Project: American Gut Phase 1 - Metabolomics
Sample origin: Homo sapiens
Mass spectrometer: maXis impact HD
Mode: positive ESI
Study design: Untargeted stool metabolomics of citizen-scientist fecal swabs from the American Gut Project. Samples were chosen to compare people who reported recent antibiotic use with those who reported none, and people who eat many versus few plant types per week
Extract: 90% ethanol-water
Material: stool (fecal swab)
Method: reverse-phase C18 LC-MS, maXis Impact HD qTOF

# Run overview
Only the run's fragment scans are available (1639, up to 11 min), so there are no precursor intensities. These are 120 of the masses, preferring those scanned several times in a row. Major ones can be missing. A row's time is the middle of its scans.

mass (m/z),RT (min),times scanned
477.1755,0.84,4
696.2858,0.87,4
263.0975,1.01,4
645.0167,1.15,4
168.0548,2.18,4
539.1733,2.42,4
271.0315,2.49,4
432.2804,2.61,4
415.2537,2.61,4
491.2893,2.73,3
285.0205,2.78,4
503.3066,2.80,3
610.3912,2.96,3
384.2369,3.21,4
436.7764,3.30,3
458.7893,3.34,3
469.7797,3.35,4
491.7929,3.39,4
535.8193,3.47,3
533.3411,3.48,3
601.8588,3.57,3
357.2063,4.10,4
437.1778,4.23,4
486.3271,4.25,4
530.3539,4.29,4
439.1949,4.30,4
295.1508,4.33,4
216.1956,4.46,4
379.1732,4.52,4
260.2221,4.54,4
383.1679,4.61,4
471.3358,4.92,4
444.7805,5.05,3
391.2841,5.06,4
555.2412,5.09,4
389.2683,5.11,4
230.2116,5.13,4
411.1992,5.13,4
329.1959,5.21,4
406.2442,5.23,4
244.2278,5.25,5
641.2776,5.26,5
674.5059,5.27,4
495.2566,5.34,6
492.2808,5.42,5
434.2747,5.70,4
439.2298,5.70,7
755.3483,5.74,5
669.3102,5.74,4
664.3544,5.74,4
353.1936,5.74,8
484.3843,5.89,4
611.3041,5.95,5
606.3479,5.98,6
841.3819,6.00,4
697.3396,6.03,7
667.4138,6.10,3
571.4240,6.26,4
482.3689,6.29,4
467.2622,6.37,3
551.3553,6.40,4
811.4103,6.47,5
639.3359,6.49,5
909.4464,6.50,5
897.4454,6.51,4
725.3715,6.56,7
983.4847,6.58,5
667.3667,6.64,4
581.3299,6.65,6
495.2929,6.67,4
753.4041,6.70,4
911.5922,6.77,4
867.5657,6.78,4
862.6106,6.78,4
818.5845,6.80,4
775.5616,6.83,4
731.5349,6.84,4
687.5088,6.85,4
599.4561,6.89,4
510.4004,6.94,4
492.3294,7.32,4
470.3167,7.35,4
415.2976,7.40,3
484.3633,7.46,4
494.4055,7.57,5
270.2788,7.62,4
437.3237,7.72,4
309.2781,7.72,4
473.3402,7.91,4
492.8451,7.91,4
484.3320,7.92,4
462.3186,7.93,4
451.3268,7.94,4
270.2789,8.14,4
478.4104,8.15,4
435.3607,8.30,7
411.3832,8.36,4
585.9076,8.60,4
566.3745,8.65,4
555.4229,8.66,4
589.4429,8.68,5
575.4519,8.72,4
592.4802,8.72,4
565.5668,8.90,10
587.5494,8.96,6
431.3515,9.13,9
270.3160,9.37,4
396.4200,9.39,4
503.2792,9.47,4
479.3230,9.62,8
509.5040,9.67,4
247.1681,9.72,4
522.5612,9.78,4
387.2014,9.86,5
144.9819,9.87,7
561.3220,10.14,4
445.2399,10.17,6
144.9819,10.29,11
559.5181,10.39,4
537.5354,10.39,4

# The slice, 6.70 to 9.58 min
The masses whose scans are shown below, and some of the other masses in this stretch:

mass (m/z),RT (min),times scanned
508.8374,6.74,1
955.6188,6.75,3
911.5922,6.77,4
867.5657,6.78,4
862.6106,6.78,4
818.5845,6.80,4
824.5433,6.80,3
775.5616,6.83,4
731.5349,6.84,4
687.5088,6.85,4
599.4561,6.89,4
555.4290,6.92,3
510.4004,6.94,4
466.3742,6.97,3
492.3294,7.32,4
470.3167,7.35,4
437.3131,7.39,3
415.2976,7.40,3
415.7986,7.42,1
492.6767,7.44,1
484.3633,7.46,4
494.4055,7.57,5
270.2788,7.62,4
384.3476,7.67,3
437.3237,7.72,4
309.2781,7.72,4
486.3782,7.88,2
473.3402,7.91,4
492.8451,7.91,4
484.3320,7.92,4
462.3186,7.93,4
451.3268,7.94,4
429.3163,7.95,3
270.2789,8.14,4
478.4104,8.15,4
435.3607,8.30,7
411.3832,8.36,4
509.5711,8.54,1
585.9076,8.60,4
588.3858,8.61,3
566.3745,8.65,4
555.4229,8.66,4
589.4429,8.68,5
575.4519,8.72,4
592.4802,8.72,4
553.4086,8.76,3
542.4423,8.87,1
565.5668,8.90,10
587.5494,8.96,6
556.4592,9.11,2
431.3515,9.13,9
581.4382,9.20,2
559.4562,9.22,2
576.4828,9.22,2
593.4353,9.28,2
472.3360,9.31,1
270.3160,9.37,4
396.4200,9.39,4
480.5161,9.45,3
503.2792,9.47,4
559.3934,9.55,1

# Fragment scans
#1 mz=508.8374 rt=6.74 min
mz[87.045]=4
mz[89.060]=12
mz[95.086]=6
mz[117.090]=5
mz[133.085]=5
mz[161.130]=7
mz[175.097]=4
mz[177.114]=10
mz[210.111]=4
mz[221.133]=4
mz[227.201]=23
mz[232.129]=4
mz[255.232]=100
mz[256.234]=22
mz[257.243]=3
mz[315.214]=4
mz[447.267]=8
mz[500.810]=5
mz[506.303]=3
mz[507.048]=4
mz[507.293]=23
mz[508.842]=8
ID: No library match. Formula: undetermined. Small ions: 95.086 C7H11+, 89.060 C4H9O2+.

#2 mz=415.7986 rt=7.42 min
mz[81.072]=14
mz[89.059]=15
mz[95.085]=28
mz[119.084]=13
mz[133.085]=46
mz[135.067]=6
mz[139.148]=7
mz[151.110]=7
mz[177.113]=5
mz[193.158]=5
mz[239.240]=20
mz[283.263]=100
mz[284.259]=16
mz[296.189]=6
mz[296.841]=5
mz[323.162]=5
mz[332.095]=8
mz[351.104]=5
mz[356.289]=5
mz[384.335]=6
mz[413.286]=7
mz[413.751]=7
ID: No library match. Formula: undetermined. Small ions: 139.148 C10H19+, 95.085 C7H11+, 89.059 C4H9O2+.

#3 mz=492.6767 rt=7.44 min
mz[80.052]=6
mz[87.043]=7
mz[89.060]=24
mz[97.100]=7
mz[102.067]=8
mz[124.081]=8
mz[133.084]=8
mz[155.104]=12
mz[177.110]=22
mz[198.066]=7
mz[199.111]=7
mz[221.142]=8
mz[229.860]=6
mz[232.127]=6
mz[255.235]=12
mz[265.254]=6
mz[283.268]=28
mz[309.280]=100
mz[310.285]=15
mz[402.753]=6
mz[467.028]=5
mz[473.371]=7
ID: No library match. Formula: undetermined. Small ions: 89.060 C4H9O2+, 87.043 C4H7O2+.

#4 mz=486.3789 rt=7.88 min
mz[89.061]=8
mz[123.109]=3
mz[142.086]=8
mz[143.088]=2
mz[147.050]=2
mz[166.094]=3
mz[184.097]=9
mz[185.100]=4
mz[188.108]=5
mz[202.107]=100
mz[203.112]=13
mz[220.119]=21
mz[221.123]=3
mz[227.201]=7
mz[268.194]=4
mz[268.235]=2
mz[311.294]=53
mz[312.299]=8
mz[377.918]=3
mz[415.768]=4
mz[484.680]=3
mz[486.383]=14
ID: Fragments: 311.294 C20H39O2+, 227.201 C14H27O2+, 202.107 C9H16NO4+, 184.097 C9H14NO3+, 142.086 C7H12NO2+. Best ion formula, uncertain: C27H52NO6+.

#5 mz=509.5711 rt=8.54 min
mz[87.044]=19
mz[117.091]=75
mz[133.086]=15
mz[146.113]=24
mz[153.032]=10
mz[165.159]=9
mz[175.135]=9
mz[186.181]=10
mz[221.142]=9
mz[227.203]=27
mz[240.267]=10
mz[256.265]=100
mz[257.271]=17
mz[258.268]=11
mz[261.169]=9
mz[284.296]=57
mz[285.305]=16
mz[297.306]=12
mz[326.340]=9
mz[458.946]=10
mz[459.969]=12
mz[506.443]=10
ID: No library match. Formula: undetermined. Small ions: 117.091 C6H13O2+, 87.044 C4H7O2+.

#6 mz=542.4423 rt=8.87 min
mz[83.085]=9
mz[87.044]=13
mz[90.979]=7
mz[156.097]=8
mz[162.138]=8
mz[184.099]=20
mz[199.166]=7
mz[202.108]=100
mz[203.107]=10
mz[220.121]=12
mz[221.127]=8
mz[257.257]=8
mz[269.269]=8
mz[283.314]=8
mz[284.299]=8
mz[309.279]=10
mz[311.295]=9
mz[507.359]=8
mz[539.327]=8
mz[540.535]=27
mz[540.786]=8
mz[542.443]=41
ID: Fragment formulas: 202.108 C9H16NO4+, 87.044 C4H7O2+. Best ion formula, uncertain: C31H60NO6+.

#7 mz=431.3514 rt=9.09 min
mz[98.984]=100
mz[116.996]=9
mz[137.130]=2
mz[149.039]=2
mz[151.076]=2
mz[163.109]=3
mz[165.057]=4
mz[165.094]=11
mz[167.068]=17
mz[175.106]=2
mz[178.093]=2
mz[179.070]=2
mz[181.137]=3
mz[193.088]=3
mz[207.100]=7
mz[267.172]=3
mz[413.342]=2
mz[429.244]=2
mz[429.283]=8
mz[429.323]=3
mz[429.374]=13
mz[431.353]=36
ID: Best ion formula, uncertain: C28H47O3+. This scan alone may not settle the call. Some main peaks are unassigned, so the spectrum may be mixed.

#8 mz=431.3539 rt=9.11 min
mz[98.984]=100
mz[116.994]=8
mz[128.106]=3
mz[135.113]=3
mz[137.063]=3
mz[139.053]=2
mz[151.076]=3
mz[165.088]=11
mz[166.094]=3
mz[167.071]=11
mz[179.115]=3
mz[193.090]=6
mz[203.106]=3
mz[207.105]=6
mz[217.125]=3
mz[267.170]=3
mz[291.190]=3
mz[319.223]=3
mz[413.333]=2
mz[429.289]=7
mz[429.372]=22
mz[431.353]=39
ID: Best ion formula, uncertain: C28H47O3+. This scan alone may not settle the call. Some main peaks are unassigned, so the spectrum may be mixed.

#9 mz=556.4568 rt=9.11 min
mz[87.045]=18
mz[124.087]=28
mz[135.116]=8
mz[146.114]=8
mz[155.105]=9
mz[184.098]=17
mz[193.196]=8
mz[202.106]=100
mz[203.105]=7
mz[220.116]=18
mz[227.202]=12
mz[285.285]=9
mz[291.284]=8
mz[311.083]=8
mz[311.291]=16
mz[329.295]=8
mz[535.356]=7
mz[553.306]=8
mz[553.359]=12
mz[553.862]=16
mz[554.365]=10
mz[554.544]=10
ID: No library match. Formula: undetermined. Small ions: 135.116 C10H15+, 87.045 C4H7O2+.

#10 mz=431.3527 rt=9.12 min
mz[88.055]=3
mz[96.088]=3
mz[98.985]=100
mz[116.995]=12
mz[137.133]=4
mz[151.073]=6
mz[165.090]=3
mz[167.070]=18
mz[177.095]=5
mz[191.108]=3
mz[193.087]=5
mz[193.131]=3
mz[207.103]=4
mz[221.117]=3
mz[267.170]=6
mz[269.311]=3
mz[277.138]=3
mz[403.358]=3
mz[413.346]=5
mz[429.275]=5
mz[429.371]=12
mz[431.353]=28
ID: Best ion formula, uncertain: C28H47O3+. This scan alone may not settle the call. Some main peaks are unassigned, so the spectrum may be mixed.

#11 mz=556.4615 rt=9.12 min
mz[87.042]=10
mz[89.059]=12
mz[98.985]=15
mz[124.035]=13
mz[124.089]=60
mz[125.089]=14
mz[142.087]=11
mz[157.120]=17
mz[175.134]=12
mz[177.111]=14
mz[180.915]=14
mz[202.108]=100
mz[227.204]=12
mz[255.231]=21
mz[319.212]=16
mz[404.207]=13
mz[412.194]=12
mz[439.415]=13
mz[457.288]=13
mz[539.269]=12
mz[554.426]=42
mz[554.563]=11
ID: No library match. Formula: undetermined. Small ions: 89.059 C4H9O2+.

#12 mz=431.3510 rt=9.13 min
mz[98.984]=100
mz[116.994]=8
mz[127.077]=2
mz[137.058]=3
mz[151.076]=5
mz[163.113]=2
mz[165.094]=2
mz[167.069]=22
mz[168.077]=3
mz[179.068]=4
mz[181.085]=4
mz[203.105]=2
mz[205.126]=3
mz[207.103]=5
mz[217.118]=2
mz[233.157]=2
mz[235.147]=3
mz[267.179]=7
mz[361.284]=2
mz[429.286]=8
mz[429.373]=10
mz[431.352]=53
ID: Best ion formula, uncertain: C28H47O3+. This scan alone may not settle the call. Some main peaks are unassigned, so the spectrum may be mixed.

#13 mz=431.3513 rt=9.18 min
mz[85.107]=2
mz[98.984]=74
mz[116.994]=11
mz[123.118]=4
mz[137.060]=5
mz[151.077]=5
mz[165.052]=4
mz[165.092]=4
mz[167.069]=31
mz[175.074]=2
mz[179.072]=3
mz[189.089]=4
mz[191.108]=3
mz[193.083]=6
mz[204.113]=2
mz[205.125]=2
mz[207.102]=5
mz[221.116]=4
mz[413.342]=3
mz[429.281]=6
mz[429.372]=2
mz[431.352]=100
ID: Best ion formula, uncertain: C28H47O3+. This scan alone may not settle the call. Some main peaks are unassigned, so the spectrum may be mixed.

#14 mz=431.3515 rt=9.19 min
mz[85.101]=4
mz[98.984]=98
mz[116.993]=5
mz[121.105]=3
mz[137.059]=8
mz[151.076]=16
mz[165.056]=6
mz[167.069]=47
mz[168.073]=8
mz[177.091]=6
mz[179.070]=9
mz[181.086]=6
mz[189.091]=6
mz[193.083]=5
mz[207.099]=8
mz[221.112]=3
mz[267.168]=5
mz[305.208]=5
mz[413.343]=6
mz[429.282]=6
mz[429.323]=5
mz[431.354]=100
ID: Best ion formula, uncertain: C28H47O3+. This scan alone may not settle the call.

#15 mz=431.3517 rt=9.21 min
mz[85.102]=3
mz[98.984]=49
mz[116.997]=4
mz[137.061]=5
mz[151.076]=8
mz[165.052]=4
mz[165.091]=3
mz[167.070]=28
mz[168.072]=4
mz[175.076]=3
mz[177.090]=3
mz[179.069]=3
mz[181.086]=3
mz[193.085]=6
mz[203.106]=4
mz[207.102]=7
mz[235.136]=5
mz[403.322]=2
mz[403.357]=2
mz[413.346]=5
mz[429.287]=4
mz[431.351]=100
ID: Best ion formula, uncertain: C28H47O3+. This scan alone may not settle the call.

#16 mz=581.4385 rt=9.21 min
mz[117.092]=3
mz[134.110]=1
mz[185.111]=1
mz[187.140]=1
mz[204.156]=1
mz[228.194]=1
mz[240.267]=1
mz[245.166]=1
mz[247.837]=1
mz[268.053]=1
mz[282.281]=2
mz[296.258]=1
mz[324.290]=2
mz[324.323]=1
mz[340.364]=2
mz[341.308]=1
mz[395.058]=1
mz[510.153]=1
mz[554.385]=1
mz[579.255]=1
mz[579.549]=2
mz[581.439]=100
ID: Best ion formula, uncertain: C32H62NaO7+. Another ion of the same compound would help confirm this.

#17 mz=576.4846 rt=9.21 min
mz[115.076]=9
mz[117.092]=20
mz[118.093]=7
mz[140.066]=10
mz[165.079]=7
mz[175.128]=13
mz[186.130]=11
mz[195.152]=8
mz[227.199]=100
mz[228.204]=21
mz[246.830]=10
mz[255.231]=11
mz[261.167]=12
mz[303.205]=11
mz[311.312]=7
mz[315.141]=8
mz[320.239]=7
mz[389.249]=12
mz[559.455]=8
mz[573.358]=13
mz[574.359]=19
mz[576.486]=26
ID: Best ion formula, uncertain: C32H66NO7+. Another ion of the same compound would help confirm this.

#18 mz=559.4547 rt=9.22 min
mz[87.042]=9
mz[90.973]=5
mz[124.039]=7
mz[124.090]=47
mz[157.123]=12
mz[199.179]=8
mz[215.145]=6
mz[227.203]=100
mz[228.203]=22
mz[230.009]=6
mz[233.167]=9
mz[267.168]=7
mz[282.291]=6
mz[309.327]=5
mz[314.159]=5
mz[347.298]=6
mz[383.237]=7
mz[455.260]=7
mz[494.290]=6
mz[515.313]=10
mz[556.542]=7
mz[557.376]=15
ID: Ion formula C32H63O7+; adduct and structure open. This scan alone may not settle the call. Some main peaks are unassigned, so the spectrum may be mixed.

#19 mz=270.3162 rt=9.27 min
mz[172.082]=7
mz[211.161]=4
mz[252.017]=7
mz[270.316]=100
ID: Best ion formula, uncertain: C18H40N+. This scan alone may not settle the call.

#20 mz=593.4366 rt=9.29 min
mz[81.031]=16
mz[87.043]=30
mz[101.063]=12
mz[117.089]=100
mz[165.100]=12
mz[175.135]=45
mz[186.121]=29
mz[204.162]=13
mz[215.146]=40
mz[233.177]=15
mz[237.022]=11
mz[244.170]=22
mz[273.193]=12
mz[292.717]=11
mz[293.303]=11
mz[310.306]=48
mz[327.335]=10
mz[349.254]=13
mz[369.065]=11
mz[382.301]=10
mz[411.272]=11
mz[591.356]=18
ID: Best ion formula, uncertain: C30H61N2O9+. This scan alone may not settle the call. Some main peaks are unassigned, so the spectrum may be mixed.

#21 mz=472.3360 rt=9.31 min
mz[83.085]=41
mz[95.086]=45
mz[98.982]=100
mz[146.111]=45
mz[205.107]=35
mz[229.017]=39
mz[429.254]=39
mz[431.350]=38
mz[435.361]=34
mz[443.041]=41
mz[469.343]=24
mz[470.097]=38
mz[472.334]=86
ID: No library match. Formula: undetermined. Small ions: 95.086 C7H11+, 83.085 C6H11+.

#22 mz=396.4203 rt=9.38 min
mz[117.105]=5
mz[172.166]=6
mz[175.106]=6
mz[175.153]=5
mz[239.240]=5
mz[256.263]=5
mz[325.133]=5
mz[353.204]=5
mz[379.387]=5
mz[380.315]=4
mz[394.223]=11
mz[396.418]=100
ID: Best ion formula, uncertain: C26H54NO+. This scan alone may not settle the call.

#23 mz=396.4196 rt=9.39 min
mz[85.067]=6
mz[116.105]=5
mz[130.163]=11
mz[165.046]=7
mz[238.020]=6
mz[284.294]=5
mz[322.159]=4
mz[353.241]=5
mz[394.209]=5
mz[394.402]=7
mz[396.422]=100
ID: Best ion formula, uncertain: C26H54NO+.

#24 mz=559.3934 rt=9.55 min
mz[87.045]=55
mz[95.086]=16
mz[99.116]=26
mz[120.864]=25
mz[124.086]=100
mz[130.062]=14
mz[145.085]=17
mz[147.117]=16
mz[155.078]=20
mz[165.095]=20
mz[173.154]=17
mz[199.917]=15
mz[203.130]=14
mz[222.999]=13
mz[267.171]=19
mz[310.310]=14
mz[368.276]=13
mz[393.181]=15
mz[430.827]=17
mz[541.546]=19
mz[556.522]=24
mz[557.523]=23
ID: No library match. Formula: undetermined. Small ions: 147.117 C11H15+, 124.086 C6H10N3+, 99.116 C7H15+, 95.086 C7H11+.

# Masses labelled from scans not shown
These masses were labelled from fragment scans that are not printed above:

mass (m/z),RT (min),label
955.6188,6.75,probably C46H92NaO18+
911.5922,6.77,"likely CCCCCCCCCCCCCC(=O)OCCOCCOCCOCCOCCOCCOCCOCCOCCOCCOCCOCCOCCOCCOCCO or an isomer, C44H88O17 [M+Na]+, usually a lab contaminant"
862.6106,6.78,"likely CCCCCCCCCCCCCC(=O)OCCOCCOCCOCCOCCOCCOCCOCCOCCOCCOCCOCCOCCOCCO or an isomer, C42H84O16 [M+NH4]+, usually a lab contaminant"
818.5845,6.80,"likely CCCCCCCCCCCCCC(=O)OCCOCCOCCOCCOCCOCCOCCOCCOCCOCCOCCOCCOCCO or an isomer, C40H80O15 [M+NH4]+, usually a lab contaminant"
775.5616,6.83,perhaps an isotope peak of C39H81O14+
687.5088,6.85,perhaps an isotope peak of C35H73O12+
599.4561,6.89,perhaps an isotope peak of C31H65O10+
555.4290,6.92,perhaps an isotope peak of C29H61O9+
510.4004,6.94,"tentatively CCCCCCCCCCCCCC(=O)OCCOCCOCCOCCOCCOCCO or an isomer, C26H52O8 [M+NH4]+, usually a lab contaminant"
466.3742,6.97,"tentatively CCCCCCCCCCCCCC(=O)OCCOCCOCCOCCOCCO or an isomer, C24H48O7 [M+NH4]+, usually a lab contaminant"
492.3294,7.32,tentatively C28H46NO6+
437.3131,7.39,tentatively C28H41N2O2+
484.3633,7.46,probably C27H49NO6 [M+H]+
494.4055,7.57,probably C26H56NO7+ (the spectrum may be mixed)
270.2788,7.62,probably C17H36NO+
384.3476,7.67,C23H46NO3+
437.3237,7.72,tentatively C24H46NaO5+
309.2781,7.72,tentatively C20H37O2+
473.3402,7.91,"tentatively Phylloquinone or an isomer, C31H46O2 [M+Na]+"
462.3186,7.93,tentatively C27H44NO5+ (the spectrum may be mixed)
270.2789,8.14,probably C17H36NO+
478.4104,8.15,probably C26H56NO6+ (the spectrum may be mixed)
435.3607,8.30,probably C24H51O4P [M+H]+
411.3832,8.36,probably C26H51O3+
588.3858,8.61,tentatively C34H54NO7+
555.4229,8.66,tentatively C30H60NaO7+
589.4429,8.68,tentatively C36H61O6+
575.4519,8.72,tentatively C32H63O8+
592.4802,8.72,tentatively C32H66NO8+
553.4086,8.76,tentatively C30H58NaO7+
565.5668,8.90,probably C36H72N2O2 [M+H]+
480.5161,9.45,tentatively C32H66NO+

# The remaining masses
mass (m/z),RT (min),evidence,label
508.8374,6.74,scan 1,unknown
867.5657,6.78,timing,"probably [M+Na]+ of the molecule that gives 862.6106 (C42H84O16), usually a lab contaminant"
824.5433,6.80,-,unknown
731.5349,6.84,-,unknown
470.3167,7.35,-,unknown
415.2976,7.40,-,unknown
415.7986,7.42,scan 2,unknown
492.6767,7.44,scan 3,unknown
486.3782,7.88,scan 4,tentatively C27H52NO6+
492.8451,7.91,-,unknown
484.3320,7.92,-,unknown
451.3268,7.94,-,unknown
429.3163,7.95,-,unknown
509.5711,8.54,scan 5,unknown
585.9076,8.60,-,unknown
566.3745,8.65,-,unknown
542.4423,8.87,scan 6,tentatively C31H60NO6+
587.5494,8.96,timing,probably [M+Na]+ of the molecule that gives 565.5668 (C36H72N2O2)
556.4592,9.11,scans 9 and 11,unknown
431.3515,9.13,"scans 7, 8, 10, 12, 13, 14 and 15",tentatively C28H47O3+ (the spectrum may be mixed)
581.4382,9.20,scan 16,tentatively C32H62NaO7+
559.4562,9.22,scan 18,probably C32H63O7+ (the spectrum may be mixed)
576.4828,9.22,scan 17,tentatively C32H66NO7+
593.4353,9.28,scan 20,tentatively C30H61N2O9+ (the spectrum may be mixed)
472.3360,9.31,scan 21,unknown
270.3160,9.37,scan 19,tentatively C18H40N+
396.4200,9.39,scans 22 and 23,tentatively C26H54NO+
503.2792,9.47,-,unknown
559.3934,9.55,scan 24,unknown

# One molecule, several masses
- At 6.78 min, 2 masses probably come from one molecule, likely CCCCCCCCCCCCCC(=O)OCCOCCOCCOCCOCCOCCOCCOCCOCCOCCOCCOCCOCCOCCO or an isomer (C42H84O16), usually a lab contaminant: 862.6106 [M+NH4]+ and 867.5657 [M+Na]+.
- At 8.90 min, 2 masses probably come from one molecule, C36H72N2O2: 565.5668 [M+H]+ and 587.5494 [M+Na]+.